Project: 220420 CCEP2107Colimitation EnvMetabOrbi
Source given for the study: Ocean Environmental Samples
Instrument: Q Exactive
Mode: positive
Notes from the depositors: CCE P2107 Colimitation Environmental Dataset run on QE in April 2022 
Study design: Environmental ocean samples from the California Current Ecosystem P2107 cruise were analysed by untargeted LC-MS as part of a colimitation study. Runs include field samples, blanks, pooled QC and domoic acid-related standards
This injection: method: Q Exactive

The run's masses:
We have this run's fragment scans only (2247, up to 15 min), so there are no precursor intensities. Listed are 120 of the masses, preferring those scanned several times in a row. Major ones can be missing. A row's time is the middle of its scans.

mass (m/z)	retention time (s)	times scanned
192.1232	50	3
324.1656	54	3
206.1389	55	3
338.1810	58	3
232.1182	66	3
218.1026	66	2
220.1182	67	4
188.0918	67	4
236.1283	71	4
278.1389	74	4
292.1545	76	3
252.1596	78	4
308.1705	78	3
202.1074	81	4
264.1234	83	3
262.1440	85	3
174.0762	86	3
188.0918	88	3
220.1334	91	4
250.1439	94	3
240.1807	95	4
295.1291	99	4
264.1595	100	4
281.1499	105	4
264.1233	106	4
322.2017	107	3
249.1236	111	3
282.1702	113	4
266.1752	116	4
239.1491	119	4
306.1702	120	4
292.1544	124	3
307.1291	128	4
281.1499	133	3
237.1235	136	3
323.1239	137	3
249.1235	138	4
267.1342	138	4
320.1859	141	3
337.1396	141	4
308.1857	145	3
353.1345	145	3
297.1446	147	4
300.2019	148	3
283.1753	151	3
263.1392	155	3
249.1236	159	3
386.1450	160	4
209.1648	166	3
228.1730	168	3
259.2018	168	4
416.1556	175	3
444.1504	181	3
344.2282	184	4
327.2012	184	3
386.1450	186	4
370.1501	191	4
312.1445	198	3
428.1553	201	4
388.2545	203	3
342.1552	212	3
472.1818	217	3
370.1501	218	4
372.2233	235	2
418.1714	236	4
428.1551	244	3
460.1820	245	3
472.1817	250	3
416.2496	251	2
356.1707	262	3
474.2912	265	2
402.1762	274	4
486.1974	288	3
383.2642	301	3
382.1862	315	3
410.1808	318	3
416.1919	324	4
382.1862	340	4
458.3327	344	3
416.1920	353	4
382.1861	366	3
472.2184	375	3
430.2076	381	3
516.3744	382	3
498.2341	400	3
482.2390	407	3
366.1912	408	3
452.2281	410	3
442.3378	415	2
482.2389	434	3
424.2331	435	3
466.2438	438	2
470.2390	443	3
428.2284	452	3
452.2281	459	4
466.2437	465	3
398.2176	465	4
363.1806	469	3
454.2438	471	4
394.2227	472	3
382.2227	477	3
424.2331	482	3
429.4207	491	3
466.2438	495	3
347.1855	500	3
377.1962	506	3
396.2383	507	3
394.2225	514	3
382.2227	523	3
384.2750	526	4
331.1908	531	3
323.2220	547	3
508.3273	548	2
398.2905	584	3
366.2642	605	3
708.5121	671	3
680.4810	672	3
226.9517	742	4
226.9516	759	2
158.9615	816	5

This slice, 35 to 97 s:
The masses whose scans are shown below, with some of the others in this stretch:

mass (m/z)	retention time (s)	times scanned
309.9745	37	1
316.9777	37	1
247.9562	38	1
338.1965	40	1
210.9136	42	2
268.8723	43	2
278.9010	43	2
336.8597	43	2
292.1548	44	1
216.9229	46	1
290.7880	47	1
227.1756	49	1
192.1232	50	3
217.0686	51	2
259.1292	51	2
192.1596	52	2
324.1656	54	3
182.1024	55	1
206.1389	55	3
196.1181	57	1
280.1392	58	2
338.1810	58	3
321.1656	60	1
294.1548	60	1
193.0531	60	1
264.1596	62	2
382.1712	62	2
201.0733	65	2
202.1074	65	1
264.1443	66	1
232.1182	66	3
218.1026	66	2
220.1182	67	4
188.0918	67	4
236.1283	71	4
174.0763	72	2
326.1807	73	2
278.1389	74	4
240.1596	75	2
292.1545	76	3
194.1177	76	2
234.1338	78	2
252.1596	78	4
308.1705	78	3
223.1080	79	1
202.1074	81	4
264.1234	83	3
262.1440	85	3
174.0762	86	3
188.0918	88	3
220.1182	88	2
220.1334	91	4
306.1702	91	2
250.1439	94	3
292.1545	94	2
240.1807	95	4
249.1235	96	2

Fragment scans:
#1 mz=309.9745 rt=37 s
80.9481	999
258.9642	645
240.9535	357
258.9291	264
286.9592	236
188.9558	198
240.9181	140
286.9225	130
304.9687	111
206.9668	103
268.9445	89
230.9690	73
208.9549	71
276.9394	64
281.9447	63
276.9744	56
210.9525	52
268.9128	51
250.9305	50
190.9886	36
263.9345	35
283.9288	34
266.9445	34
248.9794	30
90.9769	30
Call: Reads as inorganic or metal-containing ion. (p = 0.80)

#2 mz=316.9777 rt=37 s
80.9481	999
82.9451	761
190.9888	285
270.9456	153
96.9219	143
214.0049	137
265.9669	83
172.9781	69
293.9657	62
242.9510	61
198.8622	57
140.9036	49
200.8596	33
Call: Reads as inorganic or metal-containing ion. (p = 0.80)

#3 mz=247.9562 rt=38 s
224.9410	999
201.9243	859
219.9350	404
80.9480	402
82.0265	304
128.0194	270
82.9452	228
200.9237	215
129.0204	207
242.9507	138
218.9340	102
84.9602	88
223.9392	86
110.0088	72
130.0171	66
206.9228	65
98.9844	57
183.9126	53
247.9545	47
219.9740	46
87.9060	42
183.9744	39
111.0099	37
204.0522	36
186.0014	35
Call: Reads as inorganic or metal-containing ion. (p = 0.80)

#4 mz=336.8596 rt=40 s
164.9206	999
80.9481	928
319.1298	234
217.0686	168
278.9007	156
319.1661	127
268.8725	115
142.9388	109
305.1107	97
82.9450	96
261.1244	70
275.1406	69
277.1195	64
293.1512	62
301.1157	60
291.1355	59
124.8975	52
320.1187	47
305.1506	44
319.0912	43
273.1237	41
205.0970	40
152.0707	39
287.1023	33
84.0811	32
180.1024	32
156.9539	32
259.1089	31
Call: Reads as inorganic or metal-containing ion. (p = 0.80)

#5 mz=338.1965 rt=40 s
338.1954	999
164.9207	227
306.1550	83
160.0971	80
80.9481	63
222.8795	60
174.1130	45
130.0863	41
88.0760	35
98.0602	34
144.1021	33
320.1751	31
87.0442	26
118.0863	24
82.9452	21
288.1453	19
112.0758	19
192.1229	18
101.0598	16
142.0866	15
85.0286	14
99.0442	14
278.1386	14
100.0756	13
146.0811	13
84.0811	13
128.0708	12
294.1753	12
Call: Ion formula probably C18H28NO5+. This ion alone may not settle the call.

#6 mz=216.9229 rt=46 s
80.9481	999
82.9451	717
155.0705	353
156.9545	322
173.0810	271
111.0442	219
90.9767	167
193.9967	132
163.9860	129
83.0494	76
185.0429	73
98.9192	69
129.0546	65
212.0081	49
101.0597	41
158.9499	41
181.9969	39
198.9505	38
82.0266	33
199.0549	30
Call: Reads as inorganic or metal-containing ion. (p = 0.80)

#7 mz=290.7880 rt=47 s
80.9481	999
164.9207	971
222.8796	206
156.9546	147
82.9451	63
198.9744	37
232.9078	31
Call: Reads as inorganic or metal-containing ion. (p = 0.80)

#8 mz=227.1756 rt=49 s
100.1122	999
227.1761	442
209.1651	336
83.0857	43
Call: Ion formula C12H23N2O2+; adduct and structure open. (p = 1.00).
Fragment ions:
227.1761: precursor
209.1651: C12H21N2O+
100.1122: C6H14N+
83.0857: C6H11+

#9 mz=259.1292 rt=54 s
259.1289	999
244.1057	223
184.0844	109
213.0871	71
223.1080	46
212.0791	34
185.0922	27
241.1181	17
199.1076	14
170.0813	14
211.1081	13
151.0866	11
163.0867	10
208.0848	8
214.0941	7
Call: Ion C11H19N2O5+, likely [M+H]+ of C11H18N2O5; structure open. (p = 1.00).
Fragment ions:
259.1289: precursor
244.1057: C10H16N2O5+•
241.1181: C11H17N2O4+
223.1080: C11H15N2O3+
213.0871: C9H13N2O4+
212.0791: C9H12N2O4+•
211.1081: C10H15N2O3+
199.1076: C9H15N2O3+
185.0922: C8H13N2O3+
184.0844: C8H12N2O3+•
170.0813: C8H12NO3+
163.0867: C9H11N2O+
151.0866: C8H11N2O+
Structure candidates for C11H18N2O5 [M+H]+, most likely first:
aplysiapalythine C, CN=C1CC(O)(CO)CC(NCC(=O)O)=C1OC 29%
COC1=C(NC=C(O)CO)CC(O)(CO)CC1=N (in silico) 6%
something else 65%

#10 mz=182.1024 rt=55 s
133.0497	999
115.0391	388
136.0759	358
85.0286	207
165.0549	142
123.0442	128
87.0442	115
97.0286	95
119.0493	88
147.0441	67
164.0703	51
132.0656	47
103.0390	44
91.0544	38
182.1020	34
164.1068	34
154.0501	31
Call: Ion C6H16NO5+, likely [M+NH4]+ of C6H12O5; structure open. (p = 0.97).
Fragment ions:
182.1020: precursor
133.0497: C5H9O4+
115.0391: C5H7O3+
103.0390: C4H7O3+
97.0286: C5H5O2+
87.0442: C4H7O2+
85.0286: C4H5O2+

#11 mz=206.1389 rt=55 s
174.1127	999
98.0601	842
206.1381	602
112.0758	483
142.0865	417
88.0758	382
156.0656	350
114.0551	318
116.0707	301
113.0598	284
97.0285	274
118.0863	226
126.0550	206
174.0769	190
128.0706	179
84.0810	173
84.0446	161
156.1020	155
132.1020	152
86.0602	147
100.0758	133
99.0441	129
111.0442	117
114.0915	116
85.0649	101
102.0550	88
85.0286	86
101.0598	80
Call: Ion formula C9H20NO4+; adduct and structure open. (p = 0.94).
Fragment ions:
206.1381: precursor
174.1127: C8H16NO3+
156.1020: C8H14NO2+
142.0865: C7H12NO2+
132.1020: C6H14NO2+
128.0706: C6H10NO2+
126.0550: C6H8NO2+
118.0863: C5H12NO2+
116.0707: C5H10NO2+
114.0915: C6H12NO+
113.0598: C6H9O2+
112.0758: C6H10NO+
111.0442: C6H7O2+
102.0550: C4H8NO2+
101.0598: C5H9O2+
100.0758: C5H10NO+
99.0441: C5H7O2+
98.0601: C5H8NO+
97.0285: C5H5O2+
88.0758: C4H10NO+
86.0602: C4H8NO+
85.0649: C5H9O+
85.0286: C4H5O2+
84.0810: C5H10N+
84.0446: C4H6NO+

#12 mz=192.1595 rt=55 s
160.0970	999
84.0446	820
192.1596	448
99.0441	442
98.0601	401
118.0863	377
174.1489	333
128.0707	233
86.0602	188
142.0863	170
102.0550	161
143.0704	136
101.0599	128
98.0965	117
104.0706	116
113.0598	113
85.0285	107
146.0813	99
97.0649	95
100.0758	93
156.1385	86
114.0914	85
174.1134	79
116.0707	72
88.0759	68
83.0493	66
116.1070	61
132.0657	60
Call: Ion C9H22NO3+, likely [M+H]+ of C9H21NO3; structure open. (p = 0.90).
Fragment ions:
192.1596: precursor
174.1489: C9H20NO2+
156.1385: C9H18NO+
118.0863: C5H12NO2+
116.1070: C6H14NO+
114.0914: C6H12NO+
104.0706: C4H10NO2+
102.0550: C4H8NO2+
101.0599: C5H9O2+
100.0758: C5H10NO+
99.0441: C5H7O2+
98.0965: C6H12N+
98.0601: C5H8NO+
97.0649: C6H9O+
88.0759: C4H10NO+
86.0602: C4H8NO+
85.0285: C4H5O2+
84.0446: C4H6NO+
83.0493: C5H7O+

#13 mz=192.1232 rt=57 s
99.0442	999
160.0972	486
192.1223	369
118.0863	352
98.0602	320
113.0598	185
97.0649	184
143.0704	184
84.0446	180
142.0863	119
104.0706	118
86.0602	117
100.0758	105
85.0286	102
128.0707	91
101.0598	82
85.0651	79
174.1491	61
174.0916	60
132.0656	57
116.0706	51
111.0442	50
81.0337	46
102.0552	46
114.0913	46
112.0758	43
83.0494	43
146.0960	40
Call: Ion C8H18NO4+, likely [M+H]+ of C8H17NO4; structure open. (p = 0.88).
Fragment ions:
192.1223: precursor
160.0972: C7H14NO3+
143.0704: C7H11O3+
142.0863: C7H12NO2+
132.0656: C5H10NO3+
128.0707: C6H10NO2+
118.0863: C5H12NO2+
116.0706: C5H10NO2+
114.0913: C6H12NO+
113.0598: C6H9O2+
112.0758: C6H10NO+
111.0442: C6H7O2+
104.0706: C4H10NO2+
102.0552: C4H8NO2+
101.0598: C5H9O2+
100.0758: C5H10NO+
99.0442: C5H7O2+
98.0602: C5H8NO+
97.0649: C6H9O+
86.0602: C4H8NO+
85.0651: C5H9O+
85.0286: C4H5O2+
84.0446: C4H6NO+
83.0494: C5H7O+
81.0337: C5H5O+

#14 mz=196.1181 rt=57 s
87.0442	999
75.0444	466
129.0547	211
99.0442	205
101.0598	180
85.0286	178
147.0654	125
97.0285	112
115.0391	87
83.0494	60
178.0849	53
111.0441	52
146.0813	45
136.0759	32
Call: Ion formula C7H18NO5+; adduct and structure open. (p = 1.00). Class: Organooxygen compounds.
Fragment ions:
147.0654: C6H11O4+
129.0547: C6H9O3+
115.0391: C5H7O3+
111.0441: C6H7O2+
101.0598: C5H9O2+
99.0442: C5H7O2+
97.0285: C5H5O2+
87.0442: C4H7O2+
85.0286: C4H5O2+
83.0494: C5H7O+
75.0444: C3H7O2+

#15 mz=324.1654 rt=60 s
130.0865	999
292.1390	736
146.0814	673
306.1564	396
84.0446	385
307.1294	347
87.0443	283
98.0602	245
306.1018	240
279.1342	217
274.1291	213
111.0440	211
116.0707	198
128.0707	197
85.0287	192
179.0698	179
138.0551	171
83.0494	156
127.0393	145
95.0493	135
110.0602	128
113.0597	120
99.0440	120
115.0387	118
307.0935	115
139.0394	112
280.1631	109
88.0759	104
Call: Ion formula C13H26NO8+; adduct and structure open. (p = 0.99). Class: Organooxygen compounds.
Fragment ions:
292.1390: C12H22NO7+
274.1291: C12H20NO6+
179.0698: C10H11O3+
146.0814: C6H12NO3+
139.0394: C7H7O3+
138.0551: C7H8NO2+
130.0865: C6H12NO2+
128.0707: C6H10NO2+
127.0393: C6H7O3+
116.0707: C5H10NO2+
115.0387: C5H7O3+
113.0597: C6H9O2+
111.0440: C6H7O2+
110.0602: C6H8NO+
99.0440: C5H7O2+
98.0602: C5H8NO+
95.0493: C6H7O+
88.0759: C4H10NO+
87.0443: C4H7O2+
85.0287: C4H5O2+
84.0446: C4H6NO+
83.0494: C5H7O+

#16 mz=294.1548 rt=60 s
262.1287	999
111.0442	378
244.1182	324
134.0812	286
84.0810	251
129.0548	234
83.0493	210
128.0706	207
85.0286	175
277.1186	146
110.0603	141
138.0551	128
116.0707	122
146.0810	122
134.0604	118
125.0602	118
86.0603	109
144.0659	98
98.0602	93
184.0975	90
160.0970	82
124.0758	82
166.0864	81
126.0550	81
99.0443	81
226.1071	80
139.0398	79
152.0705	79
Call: Ion C12H24NO7+, likely [M+H]+ of C12H23NO7; structure open. (p = 0.96). Class: Organooxygen compounds.
Fragment ions:
262.1287: C11H20NO6+
244.1182: C11H18NO5+
226.1071: C11H16NO4+
184.0975: C9H14NO3+
166.0864: C9H12NO2+
160.0970: C7H14NO3+
152.0705: C8H10NO2+
146.0810: C6H12NO3+
144.0659: C6H10NO3+
139.0398: C7H7O3+
138.0551: C7H8NO2+
134.0812: C5H12NO3+
134.0604: C8H8NO+
129.0548: C6H9O3+
128.0706: C6H10NO2+
126.0550: C6H8NO2+
125.0602: C7H9O2+
124.0758: C7H10NO+
116.0707: C5H10NO2+
111.0442: C6H7O2+
110.0603: C6H8NO+
99.0443: C5H7O2+
98.0602: C5H8NO+
86.0603: C4H8NO+
85.0286: C4H5O2+
84.0810: C5H10N+
83.0493: C5H7O+

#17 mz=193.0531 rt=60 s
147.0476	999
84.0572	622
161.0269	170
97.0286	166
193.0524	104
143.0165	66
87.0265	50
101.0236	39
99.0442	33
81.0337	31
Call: Ion C7H13O4S+, likely [M+H]+ of C7H12O4S; structure open. (p = 0.93).
Fragment ions:
193.0524: precursor
161.0269: C6H9O3S+
147.0476: C6H11O2S+
143.0165: C6H7O2S+
97.0286: C5H5O2+
87.0265: C4H7S+

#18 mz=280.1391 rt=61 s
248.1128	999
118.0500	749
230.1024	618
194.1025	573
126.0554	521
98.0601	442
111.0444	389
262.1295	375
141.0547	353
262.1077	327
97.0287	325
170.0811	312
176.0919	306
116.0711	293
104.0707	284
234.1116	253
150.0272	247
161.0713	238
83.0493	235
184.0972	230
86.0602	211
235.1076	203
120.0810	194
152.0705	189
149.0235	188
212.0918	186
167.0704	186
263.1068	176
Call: Ion C11H22NO7+, likely [M+H]+ of C11H21NO7; structure open. (p = 0.86).
Fragment ions:
262.1295: C11H20NO6+
248.1128: C10H18NO6+
230.1024: C10H16NO5+
212.0918: C10H14NO4+
194.1025: C7H16NO5+
184.0972: C9H14NO3+
176.0919: C7H14NO4+
170.0811: C8H12NO3+
167.0704: C9H11O3+
152.0705: C8H10NO2+
149.0235: C8H5O3+
141.0547: C7H9O3+
126.0554: C6H8NO2+
120.0810: C8H10N+
118.0500: C4H8NO3+
116.0711: C5H10NO2+
111.0444: C6H7O2+
104.0707: C4H10NO2+
98.0601: C5H8NO+
97.0287: C5H5O2+
86.0602: C4H8NO+
83.0493: C5H7O+

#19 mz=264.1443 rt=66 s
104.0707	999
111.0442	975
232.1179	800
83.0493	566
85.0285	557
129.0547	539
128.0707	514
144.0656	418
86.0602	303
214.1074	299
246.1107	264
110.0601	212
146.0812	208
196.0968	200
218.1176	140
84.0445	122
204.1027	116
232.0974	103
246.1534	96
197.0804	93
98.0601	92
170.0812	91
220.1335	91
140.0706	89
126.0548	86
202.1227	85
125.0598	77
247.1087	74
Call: Ion C11H22NO6+, likely [M+H]+ of C11H21NO6; structure open. (p = 0.95). Class: Organooxygen compounds.
Fragment ions:
232.1179: C10H18NO5+
214.1074: C10H16NO4+
197.0804: C10H13O4+
196.0968: C10H14NO3+
170.0812: C8H12NO3+
146.0812: C6H12NO3+
144.0656: C6H10NO3+
140.0706: C7H10NO2+
129.0547: C6H9O3+
128.0707: C6H10NO2+
126.0548: C6H8NO2+
125.0598: C7H9O2+
111.0442: C6H7O2+
110.0601: C6H8NO+
104.0707: C4H10NO2+
98.0601: C5H8NO+
86.0602: C4H8NO+
85.0285: C4H5O2+
84.0445: C4H6NO+
83.0493: C5H7O+

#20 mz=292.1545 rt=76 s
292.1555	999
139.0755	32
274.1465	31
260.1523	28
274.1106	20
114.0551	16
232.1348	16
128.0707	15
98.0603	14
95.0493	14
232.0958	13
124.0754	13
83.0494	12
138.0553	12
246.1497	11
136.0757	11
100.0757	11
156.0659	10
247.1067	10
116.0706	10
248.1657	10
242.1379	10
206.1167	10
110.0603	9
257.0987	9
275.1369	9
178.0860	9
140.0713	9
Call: Ion formula C16H22NO4+; adduct and structure open. (p = 0.92).
Fragment ions:
292.1555: precursor
248.1657: C15H22NO2+
246.1497: C15H20NO2+
178.0860: C10H12NO2+
156.0659: C7H10NO3+
140.0713: C7H10NO2+
139.0755: C8H11O2+
138.0553: C7H8NO2+
136.0757: C8H10NO+
128.0707: C6H10NO2+
124.0754: C7H10NO+
116.0706: C5H10NO2+
114.0551: C5H8NO2+
110.0603: C6H8NO+
100.0757: C5H10NO+
98.0603: C5H8NO+
95.0493: C6H7O+
83.0494: C5H7O+

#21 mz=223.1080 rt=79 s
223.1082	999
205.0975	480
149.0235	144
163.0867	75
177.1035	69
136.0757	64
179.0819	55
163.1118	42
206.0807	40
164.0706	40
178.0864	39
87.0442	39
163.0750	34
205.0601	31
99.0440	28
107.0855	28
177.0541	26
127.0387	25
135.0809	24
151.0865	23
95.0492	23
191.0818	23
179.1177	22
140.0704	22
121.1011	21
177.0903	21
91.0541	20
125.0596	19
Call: Ion formula C11H15N2O3+; adduct and structure open. (p = 1.00).
Fragment ions:
223.1082: precursor
206.0807: C11H12NO3+
205.0975: C11H13N2O2+
191.0818: C10H11N2O2+
179.1177: C10H15N2O+
179.0819: C9H11N2O2+
178.0864: C10H12NO2+
177.0541: C10H9O3+
164.0706: C9H10NO2+
163.0867: C9H11N2O+
163.0750: C10H11O2+
151.0865: C8H11N2O+
149.0235: C8H5O3+
140.0704: C7H10NO2+
136.0757: C8H10NO+
135.0809: C9H11O+
127.0387: C6H7O3+
125.0596: C7H9O2+
121.1011: C9H13+
107.0855: C8H11+
99.0440: C5H7O2+
95.0492: C6H7O+
91.0541: C7H7+
87.0442: C4H7O2+

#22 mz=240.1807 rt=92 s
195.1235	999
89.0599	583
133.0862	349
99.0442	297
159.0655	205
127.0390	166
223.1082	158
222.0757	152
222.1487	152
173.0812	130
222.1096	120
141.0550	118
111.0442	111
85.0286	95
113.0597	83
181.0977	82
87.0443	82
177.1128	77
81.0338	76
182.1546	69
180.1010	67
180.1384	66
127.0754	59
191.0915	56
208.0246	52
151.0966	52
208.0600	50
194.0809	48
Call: Ion C10H26NO5+, likely [M+NH4]+ of C10H22O5; structure open. (p = 0.91).
Fragment ions:
195.1235: C8H19O5+
177.1128: C8H17O4+
151.0966: C6H15O4+
127.0754: C7H11O2+
113.0597: C6H9O2+
111.0442: C6H7O2+
99.0442: C5H7O2+
89.0599: C4H9O2+
87.0443: C4H7O2+
85.0286: C4H5O2+
81.0338: C5H5O+

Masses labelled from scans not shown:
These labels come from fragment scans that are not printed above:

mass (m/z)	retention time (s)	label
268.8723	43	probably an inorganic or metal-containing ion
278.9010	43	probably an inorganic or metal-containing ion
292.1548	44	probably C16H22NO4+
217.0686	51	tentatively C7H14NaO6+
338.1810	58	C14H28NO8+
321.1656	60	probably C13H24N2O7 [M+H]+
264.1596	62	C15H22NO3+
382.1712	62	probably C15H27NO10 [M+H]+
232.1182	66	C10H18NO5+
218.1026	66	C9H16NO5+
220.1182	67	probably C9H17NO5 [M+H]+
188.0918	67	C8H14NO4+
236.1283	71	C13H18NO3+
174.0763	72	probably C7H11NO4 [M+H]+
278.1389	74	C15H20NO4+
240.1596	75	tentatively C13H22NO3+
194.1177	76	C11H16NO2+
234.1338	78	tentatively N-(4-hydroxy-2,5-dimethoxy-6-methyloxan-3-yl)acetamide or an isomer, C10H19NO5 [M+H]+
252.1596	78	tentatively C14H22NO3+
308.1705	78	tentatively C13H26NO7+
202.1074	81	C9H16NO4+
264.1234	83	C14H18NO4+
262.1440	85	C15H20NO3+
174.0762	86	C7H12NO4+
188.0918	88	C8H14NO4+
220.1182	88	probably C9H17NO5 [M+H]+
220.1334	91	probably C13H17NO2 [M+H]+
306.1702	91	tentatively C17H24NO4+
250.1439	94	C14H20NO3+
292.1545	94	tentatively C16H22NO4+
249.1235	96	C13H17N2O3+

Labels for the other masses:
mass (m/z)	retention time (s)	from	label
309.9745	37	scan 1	probably an inorganic or metal-containing ion
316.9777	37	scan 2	probably an inorganic or metal-containing ion
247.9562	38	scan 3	probably an inorganic or metal-containing ion
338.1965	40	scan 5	tentatively C18H28NO5+
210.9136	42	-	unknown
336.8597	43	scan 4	probably an inorganic or metal-containing ion
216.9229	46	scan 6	probably an inorganic or metal-containing ion
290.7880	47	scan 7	probably an inorganic or metal-containing ion
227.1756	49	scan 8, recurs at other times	C12H23N2O2+ (perhaps background, or a peak's tail)
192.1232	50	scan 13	probably C8H17NO4 [M+H]+
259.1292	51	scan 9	probably C11H18N2O5 [M+H]+
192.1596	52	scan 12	probably C9H21NO3 [M+H]+
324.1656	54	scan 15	C13H26NO8+
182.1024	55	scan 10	probably C6H12O5 [M+NH4]+
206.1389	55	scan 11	C9H20NO4+
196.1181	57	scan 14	C7H18NO5+
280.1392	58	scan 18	probably C11H21NO7 [M+H]+
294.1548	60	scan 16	probably C12H23NO7 [M+H]+
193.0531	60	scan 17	probably C7H12O4S [M+H]+
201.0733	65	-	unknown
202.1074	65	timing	probably [M+H-H2O]+ of the molecule that gives 220.1182 (C9H17NO5)
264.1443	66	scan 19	probably C11H21NO6 [M+H]+
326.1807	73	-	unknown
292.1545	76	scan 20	C16H22NO4+
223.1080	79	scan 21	C11H15N2O3+
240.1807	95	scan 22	probably C10H22O5 [M+NH4]+

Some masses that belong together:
- At 67 s, 2 masses probably come from one molecule, C9H17NO5: 220.1182 [M+H]+ and 202.1074 [M+H-H2O]+.